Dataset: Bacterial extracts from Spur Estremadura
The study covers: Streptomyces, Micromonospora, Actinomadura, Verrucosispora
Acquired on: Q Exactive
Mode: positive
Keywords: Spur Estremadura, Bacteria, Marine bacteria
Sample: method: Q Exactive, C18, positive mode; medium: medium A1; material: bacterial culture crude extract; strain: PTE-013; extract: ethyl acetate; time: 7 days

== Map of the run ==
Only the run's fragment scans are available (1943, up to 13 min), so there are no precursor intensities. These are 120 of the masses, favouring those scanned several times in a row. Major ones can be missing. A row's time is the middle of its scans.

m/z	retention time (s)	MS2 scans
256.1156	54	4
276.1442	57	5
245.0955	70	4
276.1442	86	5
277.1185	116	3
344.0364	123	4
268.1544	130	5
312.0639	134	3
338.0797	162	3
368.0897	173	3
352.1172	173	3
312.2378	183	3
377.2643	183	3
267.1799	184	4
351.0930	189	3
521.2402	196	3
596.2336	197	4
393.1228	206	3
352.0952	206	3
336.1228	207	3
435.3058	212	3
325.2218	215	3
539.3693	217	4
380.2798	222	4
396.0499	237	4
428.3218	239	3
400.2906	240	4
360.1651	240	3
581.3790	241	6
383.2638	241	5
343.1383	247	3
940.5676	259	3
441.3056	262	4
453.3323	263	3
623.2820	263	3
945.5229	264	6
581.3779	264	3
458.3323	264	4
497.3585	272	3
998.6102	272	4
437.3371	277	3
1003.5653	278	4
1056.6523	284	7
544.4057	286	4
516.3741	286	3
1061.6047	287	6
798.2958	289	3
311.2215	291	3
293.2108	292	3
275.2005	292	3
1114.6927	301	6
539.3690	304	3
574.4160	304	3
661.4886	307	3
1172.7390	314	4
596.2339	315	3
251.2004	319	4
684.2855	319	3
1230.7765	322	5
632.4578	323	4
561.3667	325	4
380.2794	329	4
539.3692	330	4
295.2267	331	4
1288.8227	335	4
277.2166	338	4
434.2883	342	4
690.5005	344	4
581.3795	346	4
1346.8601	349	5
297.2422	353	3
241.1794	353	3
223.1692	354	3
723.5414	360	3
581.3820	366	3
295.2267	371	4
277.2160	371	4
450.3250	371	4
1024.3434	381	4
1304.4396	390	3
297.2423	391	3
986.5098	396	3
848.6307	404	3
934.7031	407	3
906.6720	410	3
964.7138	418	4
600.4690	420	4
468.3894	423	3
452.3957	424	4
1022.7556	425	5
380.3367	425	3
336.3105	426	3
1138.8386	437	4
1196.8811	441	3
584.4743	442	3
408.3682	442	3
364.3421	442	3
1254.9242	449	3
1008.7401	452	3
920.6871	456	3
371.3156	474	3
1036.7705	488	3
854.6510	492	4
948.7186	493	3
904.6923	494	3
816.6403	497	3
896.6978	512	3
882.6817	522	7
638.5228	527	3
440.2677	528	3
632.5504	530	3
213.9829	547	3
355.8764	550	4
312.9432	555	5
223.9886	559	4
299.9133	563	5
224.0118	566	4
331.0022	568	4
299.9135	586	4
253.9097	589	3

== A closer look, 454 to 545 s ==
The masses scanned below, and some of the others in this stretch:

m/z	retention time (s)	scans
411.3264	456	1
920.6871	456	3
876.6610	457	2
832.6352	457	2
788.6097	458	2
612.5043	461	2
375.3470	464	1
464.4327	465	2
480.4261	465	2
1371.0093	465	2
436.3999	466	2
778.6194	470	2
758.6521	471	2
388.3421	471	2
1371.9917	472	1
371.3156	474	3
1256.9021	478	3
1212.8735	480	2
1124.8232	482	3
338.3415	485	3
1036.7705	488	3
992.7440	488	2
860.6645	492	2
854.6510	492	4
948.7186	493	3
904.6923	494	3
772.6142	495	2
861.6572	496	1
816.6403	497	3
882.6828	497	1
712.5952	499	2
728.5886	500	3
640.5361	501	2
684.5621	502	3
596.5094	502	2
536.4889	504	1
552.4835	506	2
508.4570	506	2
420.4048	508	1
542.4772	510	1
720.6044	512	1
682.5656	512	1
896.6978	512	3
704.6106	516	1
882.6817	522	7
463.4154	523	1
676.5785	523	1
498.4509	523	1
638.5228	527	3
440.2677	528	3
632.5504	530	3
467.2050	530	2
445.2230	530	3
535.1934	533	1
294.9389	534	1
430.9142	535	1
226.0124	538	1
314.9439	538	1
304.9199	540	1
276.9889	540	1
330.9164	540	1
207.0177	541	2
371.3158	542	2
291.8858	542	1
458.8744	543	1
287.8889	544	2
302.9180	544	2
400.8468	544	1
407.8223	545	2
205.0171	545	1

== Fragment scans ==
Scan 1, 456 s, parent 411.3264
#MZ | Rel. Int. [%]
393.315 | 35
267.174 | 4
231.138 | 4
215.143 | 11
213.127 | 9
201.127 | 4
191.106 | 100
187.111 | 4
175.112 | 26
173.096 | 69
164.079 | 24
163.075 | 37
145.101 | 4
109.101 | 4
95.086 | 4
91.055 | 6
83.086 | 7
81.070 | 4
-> Ion formula C28H43O2+; adduct and structure open. (p = 1.00).
Structure candidates, most likely first: C=C(CCC(C)C1CCC2C3=C(CCC21C)C1(C)CCC(O)CC1=CC3=O)C(C)C as [M+H]+ (in silico) (10%); Ergosterol peroxide, CC(C)C(C)C=CC(C)C1CCC2C1(C)CCC1C23C=CC2(CC(O)CCC12C)OO3 as [M+H-H2O]+ (4%); other (86%)
Annotated peaks: 81.070 C6H9+; 83.086 C6H11+; 91.055 C7H7+; 109.101 C8H13+; 163.075 C10H11O2+; 173.096 C12H13O+; 175.112 C12H15O+; 191.106 C12H15O2+; 213.127 C15H17O+; 215.143 C15H19O+; 393.315 C28H41O+ loss of H2O

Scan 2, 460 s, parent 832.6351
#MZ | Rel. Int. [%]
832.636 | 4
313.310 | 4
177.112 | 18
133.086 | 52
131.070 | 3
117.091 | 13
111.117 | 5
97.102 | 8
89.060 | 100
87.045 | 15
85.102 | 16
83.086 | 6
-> C42H90NO14+; most likely C42H86O14 as [M+NH4]+. No structure assigned. (p = 0.96). Likely class: Organooxygen compounds.
Annotated peaks: 83.086 C6H11+; 85.102 C6H13+; 87.045 C4H7O2+; 89.060 C4H9O2+; 97.102 C7H13+; 111.117 C8H15+; 117.091 C6H13O2+; 133.086 C6H13O3+; 177.112 C8H17O4+; 832.636 C42H90NO14+ (precursor)

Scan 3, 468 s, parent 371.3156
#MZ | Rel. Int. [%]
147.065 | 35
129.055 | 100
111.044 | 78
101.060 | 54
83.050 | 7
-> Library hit: Di(2-ethylhexyl) adipate; C22H42O4; [M+H]+; CCCCC(CC)COC(=O)CCCCC(=O)OCC(CC)CCCC.
Annotated peaks: 83.050 C5H7O+; 101.060 C5H9O2+; 111.044 C6H7O2+; 129.055 C6H9O3+; 147.065 C6H11O4+

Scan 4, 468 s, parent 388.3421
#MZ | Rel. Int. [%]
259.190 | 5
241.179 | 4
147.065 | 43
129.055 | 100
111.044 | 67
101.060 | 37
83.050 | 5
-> Appears at about the same time as scan 3, and the two masses fit one molecule, C22H42O4, as [M+H]+ there and [M+NH4]+ here. So this ion is probably C22H46NO4+.
Annotated peaks: 83.050 C5H7O+; 101.060 C5H9O2+; 111.044 C6H7O2+; 129.055 C6H9O3+; 147.065 C6H11O4+; 259.190 C14H27O4+

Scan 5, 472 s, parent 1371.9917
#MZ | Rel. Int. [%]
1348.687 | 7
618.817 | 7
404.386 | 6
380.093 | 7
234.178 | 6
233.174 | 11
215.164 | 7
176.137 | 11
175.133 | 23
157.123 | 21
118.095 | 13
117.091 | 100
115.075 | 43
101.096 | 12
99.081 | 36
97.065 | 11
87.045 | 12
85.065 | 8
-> Small ions: 157.123 C9H17O2+, 117.091 C6H13O2+, 115.075 C6H11O2+, 101.096 C6H13O+, 99.081 C6H11O+, 97.065 C6H9O+, 87.045 C4H7O2+, 85.065 C5H9O+. No formula scored well. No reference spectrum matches.

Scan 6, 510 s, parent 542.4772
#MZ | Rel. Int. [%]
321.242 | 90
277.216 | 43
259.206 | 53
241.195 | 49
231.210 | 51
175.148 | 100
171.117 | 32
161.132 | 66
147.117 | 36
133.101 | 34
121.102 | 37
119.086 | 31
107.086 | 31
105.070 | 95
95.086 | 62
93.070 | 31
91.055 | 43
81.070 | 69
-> Candidate ion formulas, none certain: C32H64NO5+, score 0.89. If right, neutral C32H60O5, [M+NH4]+. Assuming C32H64NO5+: assigned ions: 277.216 C18H29O2+, 259.206 C18H27O+, 241.195 C18H25+, 231.210 C17H27+, 175.148 C13H19+, 171.117 C13H15+, 161.132 C12H17+, 147.117 C11H15+, 133.101 C10H13+, 121.102 C9H13+, 119.086 C9H11+, 107.086 C8H11+, 105.070 C8H9+, 95.086 C7H11+, 93.070 C7H9+, 91.055 C7H7+, 81.070 C6H9+. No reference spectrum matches.

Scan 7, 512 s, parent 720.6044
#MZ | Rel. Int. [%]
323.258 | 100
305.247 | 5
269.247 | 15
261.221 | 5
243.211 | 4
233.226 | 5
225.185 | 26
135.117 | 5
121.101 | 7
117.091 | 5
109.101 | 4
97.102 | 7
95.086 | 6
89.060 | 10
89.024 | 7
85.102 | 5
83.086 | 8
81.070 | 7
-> Small ions: 121.101 C9H13+, 97.102 C7H13+, 95.086 C7H11+, 89.060 C4H9O2+, 89.024 C3H5O3+, 83.086 C6H11+, 81.070 C6H9+. Candidate ion formulas, none certain: C44H83NO4P+, score 0.27. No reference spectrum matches.

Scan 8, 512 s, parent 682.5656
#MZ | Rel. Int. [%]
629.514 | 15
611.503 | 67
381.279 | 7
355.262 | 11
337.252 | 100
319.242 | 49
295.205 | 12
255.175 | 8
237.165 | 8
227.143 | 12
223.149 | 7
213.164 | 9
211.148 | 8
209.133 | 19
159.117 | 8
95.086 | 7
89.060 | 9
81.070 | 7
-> Small ions: 159.117 C12H15+, 95.086 C7H11+, 89.060 C4H9O2+, 81.070 C6H9+. No formula scored well. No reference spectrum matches.

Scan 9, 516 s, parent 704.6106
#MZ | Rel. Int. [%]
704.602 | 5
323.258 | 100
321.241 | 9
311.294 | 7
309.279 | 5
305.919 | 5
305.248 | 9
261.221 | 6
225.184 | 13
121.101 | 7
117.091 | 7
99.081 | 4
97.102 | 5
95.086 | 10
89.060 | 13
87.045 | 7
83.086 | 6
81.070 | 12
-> Small ions: 121.101 C9H13+, 117.091 C6H13O2+, 97.102 C7H13+, 95.086 C7H11+, 89.060 C4H9O2+, 87.045 C4H7O2+, 83.086 C6H11+, 81.070 C6H9+. No formula scored well. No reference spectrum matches.

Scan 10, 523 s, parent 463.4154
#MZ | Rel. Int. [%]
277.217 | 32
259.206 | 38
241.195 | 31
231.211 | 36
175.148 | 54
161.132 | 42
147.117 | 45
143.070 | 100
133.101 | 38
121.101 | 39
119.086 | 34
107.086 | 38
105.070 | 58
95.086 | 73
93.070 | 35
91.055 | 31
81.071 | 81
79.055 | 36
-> Small ions: 161.132 C12H17+, 147.117 C11H15+, 143.070 C7H11O3+, 133.101 C10H13+, 121.101 C9H13+, 119.086 C9H11+, 107.086 C8H11+, 105.070 C8H9+, 95.086 C7H11+, 93.070 C7H9+, 91.055 C7H7+, 79.055 C6H7+. Often a marker: 91.055 (benzyl or tropylium); isomers are possible. No formula scored well. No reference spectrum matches.

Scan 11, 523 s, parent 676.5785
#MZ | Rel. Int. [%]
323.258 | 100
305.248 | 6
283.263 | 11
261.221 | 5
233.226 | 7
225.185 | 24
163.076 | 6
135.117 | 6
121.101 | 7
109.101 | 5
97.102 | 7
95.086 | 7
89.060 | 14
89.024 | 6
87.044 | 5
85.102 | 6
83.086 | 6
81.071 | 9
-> Small ions: 135.117 C10H15+, 121.101 C9H13+, 109.101 C8H13+, 97.102 C7H13+, 95.086 C7H11+, 89.060 C4H9O2+, 89.024 C3H5O3+, 87.044 C4H7O2+, 85.102 C6H13+, 83.086 C6H11+. Candidate ion formulas, none certain: C42H79NO3P+, score 0.37. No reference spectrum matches.

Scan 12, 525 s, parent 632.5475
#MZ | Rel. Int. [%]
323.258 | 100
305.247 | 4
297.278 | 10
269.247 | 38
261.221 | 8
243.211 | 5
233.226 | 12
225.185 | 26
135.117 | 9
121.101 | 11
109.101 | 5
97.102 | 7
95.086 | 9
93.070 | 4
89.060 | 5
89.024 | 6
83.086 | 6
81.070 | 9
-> Small ions: 135.117 C10H15+, 121.101 C9H13+, 109.101 C8H13+, 97.102 C7H13+, 95.086 C7H11+, 89.024 C3H5O3+, 83.086 C6H11+, 81.070 C6H9+. Candidate ion formulas, none certain: C36H74NO7+, score 0.30. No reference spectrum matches.

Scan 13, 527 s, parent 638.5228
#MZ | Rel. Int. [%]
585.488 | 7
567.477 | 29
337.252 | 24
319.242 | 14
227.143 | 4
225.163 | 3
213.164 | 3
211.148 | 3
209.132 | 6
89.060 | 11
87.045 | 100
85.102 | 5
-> C34H72NO9+; most likely C34H68O9 as [M+NH4]+. No structure assigned. A better scan would help confirm this. (p = 0.82).
Structure candidates for C34H68O9 [M+NH4]+, most likely first: CCCCCCCCCCCCCCCCCCOCCOCCOCCOCCOCCOCCOCCOC(C)=O (40%); CCCCCCCCCCCCCCCCCCOCCOCCOCCOCCOCCOCCOCCC(=O)OC (3%); other (57%)
Annotated peaks: 85.102 C6H13+; 87.045 C4H7O2+; 209.132 C16H17+; 319.242 C24H31+; 337.252 C24H33O+

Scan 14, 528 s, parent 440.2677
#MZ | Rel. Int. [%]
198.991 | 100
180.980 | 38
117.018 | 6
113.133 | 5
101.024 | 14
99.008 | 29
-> [M+NH4]+ of C20H38O7S; best candidate, uncertain: Docusate, CCCCC(CC)COC(=O)CC(C(=O)OCC(CC)CCCC)S(=O)(=O)O. (p = 0.52).
Structure candidates for C20H38O7S [M+NH4]+, most likely first: Docusate, CCCCC(CC)COC(=O)CC(C(=O)OCC(CC)CCCC)S(=O)(=O)O (52%); 1,4-di(octan-3-yloxy)-1,4-dioxobutane-2-sulfonic acid, CCCCCC(CC)OC(=O)CC(C(=O)OC(CC)CCCCC)S(=O)(=O)O (4%); 1,4-dioctoxy-1,4-dioxobutane-2-sulfonic acid, CCCCCCCCOC(=O)CC(C(=O)OCCCCCCCC)S(=O)(=O)O (3%); other (41%)
Annotated peaks: 99.008 C4H3O3+; 101.024 C4H5O3+; 113.133 C8H17+; 117.018 C4H5O4+; 180.980 C4H5O6S+; 198.991 C4H7O7S+

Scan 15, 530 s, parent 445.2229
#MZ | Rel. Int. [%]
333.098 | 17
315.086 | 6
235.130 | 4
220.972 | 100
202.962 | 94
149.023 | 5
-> Appears at about the same time as scan 14, and together they fit one molecule, C20H38O7S, as [M+NH4]+ there and [M+Na]+ here. [M+Na]+ of C20H38O7S, probably Docusate, CCCCC(CC)COC(=O)CC(C(=O)OCC(CC)CCCC)S(=O)(=O)O. (p = 0.90).
Structure candidates for C20H38O7S [M+Na]+, most likely first: Docusate, CCCCC(CC)COC(=O)CC(C(=O)OCC(CC)CCCC)S(=O)(=O)O (90%); other (10%)
Annotated peaks: 149.023 C8H5O3+; 202.962 C4H4NaO6S+; 220.972 C4H6NaO7S+; 333.098 C12H22NaO7S+

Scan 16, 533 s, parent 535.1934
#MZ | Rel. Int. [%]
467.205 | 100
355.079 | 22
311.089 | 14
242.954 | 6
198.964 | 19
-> Candidate ion formulas, none certain: C23H36O12P+, score 0.57. If right, neutral C23H35O12P, [M+H]+. Assuming C23H36O12P+: fragments: 355.079 C12H20O10P+, 311.089 C11H20O8P+, 242.954 C4H4O10P+, 198.964 C3H4O8P+. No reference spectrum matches.

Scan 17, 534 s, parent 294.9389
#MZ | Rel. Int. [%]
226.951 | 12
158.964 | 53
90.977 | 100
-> Likely salt cluster ion. (p = 0.80)

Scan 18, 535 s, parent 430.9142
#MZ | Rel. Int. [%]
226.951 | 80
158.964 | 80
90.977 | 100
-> Likely salt cluster ion. (p = 0.84)

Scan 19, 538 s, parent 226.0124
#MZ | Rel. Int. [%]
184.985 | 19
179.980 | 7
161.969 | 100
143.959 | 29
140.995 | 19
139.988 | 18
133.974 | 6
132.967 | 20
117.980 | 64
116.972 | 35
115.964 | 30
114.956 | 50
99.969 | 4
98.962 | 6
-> Likely inorganic or metal-containing ion. (p = 0.80)

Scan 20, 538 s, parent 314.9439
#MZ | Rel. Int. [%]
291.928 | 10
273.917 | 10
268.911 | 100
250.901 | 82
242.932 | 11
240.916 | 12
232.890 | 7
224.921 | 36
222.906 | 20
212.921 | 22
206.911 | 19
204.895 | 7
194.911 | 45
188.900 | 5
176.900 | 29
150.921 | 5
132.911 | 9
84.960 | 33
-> Likely inorganic or metal-containing ion. (p = 0.80)

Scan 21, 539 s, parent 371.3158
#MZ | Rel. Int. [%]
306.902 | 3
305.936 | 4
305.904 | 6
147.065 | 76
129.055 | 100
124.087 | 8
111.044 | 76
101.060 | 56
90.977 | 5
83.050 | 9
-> C22H43O4+; most likely C22H42O4 as [M+H]+. No structure assigned. (p = 0.97).
Annotated peaks: 83.050 C5H7O+; 101.060 C5H9O2+; 111.044 C6H7O2+; 129.055 C6H9O3+; 147.065 C6H11O4+

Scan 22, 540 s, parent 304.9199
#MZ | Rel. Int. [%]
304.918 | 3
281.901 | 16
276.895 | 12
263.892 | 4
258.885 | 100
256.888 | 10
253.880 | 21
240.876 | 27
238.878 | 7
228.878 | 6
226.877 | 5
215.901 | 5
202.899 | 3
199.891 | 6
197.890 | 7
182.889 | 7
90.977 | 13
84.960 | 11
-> Likely inorganic or metal-containing ion. (p = 0.80)

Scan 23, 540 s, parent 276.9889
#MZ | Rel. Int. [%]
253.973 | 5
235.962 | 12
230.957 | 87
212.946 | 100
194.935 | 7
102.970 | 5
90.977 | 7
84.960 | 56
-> Likely inorganic or metal-containing ion. (p = 0.80)

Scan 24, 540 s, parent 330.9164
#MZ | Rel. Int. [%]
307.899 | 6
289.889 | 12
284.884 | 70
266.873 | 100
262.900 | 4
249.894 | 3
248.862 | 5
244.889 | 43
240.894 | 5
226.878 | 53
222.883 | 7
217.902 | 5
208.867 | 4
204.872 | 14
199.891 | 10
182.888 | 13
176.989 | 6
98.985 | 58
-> Likely inorganic or metal-containing ion. (p = 0.80)

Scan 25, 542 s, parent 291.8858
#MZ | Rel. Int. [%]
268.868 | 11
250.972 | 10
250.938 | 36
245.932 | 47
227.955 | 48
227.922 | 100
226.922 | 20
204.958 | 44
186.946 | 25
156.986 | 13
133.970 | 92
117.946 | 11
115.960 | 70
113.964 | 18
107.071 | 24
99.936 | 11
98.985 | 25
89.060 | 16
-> Likely inorganic or metal-containing ion. (p = 0.80)

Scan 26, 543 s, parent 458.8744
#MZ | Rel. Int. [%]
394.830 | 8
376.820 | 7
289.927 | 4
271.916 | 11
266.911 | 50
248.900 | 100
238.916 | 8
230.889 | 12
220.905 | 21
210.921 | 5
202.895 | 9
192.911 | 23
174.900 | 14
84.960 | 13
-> Likely inorganic or metal-containing ion. (p = 0.80)

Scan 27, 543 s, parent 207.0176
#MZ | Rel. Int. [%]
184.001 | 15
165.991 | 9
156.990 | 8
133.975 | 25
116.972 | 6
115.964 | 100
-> Likely inorganic or metal-containing ion. A better scan would help confirm this. (p = 0.78)

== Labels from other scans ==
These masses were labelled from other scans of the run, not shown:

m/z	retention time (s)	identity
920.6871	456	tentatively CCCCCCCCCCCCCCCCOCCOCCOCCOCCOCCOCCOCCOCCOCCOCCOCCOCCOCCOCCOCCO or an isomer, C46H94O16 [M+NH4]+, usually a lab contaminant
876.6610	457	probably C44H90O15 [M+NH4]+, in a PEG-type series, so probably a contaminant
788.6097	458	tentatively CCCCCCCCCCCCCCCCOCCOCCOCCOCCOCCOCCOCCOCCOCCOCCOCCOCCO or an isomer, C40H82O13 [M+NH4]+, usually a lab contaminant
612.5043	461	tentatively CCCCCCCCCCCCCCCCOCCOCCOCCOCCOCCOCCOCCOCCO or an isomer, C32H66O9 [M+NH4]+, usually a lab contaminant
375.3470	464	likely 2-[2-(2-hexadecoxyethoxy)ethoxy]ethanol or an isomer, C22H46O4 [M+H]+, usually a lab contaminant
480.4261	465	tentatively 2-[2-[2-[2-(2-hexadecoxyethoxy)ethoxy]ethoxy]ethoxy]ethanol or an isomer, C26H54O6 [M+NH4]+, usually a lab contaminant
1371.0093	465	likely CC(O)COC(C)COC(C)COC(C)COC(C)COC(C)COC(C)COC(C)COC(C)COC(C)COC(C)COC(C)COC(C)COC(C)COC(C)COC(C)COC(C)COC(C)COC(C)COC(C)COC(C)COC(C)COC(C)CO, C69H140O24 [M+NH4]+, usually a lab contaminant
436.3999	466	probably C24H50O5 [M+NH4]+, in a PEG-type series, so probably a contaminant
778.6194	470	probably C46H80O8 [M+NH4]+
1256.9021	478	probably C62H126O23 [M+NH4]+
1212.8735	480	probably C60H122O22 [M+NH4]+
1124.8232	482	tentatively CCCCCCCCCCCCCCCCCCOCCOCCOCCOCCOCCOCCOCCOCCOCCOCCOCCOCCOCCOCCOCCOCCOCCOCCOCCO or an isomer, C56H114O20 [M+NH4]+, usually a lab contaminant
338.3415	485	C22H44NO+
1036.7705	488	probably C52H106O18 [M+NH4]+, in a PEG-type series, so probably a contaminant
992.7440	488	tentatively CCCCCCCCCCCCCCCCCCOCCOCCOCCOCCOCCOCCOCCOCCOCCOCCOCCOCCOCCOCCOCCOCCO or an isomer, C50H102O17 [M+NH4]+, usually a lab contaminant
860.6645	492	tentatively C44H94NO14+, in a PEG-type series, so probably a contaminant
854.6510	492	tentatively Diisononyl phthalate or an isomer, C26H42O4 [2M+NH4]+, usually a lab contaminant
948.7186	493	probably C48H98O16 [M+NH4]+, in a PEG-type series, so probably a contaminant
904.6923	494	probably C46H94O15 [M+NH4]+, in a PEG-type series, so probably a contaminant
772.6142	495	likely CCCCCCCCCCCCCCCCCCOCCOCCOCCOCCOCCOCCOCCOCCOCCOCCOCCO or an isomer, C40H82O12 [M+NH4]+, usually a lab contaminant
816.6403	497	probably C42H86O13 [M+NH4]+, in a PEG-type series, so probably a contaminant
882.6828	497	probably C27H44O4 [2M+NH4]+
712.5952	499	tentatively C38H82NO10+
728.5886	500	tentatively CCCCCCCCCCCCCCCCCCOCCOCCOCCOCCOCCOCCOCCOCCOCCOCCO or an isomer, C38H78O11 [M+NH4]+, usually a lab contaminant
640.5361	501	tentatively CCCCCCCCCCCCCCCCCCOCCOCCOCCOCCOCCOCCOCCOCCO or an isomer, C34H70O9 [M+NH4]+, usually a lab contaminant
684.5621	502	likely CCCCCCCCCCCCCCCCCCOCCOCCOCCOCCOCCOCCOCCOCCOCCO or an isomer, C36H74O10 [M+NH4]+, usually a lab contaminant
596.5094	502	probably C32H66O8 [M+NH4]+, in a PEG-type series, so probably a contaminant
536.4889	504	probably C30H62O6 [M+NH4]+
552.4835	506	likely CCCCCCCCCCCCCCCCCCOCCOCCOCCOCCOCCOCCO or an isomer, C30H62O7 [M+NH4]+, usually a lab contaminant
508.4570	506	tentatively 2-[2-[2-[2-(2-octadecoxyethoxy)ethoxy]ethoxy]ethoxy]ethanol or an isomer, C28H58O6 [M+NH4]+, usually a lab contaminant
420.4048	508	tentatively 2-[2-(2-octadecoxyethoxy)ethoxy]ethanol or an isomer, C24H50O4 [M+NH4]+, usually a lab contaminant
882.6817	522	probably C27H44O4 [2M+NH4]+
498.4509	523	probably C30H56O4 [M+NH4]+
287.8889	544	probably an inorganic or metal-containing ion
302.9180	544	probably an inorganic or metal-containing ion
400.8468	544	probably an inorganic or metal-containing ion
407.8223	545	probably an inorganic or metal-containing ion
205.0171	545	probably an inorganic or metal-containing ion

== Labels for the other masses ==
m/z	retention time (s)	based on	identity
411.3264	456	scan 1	C28H43O2+
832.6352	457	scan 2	probably C42H86O14 [M+NH4]+, in a PEG-type series, so probably a contaminant
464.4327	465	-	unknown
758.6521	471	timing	probably [2M+NH4]+ of the molecule that gives 371.3156 (putatively Di(2-ethylhexyl) adipate), usually a lab contaminant
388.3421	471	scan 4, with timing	probably [M+NH4]+ of the molecule that gives 371.3156 (putatively Di(2-ethylhexyl) adipate), usually a lab contaminant
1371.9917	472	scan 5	unknown
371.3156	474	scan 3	putatively Di(2-ethylhexyl) adipate, C22H42O4 [M+H]+, usually a lab contaminant
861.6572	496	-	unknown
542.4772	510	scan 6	unknown
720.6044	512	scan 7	unknown
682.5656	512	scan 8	unknown
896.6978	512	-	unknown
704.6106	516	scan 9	unknown
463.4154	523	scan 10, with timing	probably [M+H-H2O]+ of the molecule that gives 498.4509 (C30H56O4)
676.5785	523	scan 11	unknown
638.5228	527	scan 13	probably C34H68O9 [M+NH4]+
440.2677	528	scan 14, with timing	probably [M+NH4]+ of the molecule that gives 445.2230 (likely Docusate), usually a lab contaminant
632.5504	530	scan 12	unknown
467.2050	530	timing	probably [M+2Na-H]+ of the molecule that gives 445.2230 (likely Docusate), usually a lab contaminant
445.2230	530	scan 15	likely Docusate, C20H38O7S [M+Na]+, usually a lab contaminant
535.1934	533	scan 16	unknown
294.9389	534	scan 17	probably a salt cluster ion
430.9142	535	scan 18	probably a salt cluster ion
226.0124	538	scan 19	probably an inorganic or metal-containing ion
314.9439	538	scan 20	probably an inorganic or metal-containing ion
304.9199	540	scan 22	probably an inorganic or metal-containing ion
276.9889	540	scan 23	probably an inorganic or metal-containing ion
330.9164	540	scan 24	probably an inorganic or metal-containing ion
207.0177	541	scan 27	probably an inorganic or metal-containing ion
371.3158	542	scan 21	probably C22H42O4 [M+H]+
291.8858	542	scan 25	probably an inorganic or metal-containing ion
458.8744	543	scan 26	probably an inorganic or metal-containing ion

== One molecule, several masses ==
- At 474 s, 3 masses probably come from one molecule, putatively Di(2-ethylhexyl) adipate (C22H42O4), usually a lab contaminant: 371.3156 [M+H]+, 388.3421 [M+NH4]+ and 758.6521 [2M+NH4]+.
- At 523 s, 2 masses probably come from one molecule, C30H56O4: 498.4509 [M+NH4]+ and 463.4154 [M+H-H2O]+.
- At 530 s, 3 masses probably come from one molecule, likely Docusate (C20H38O7S), usually a lab contaminant: 445.2230 [M+Na]+, 440.2677 [M+NH4]+ and 467.2050 [M+2Na-H]+.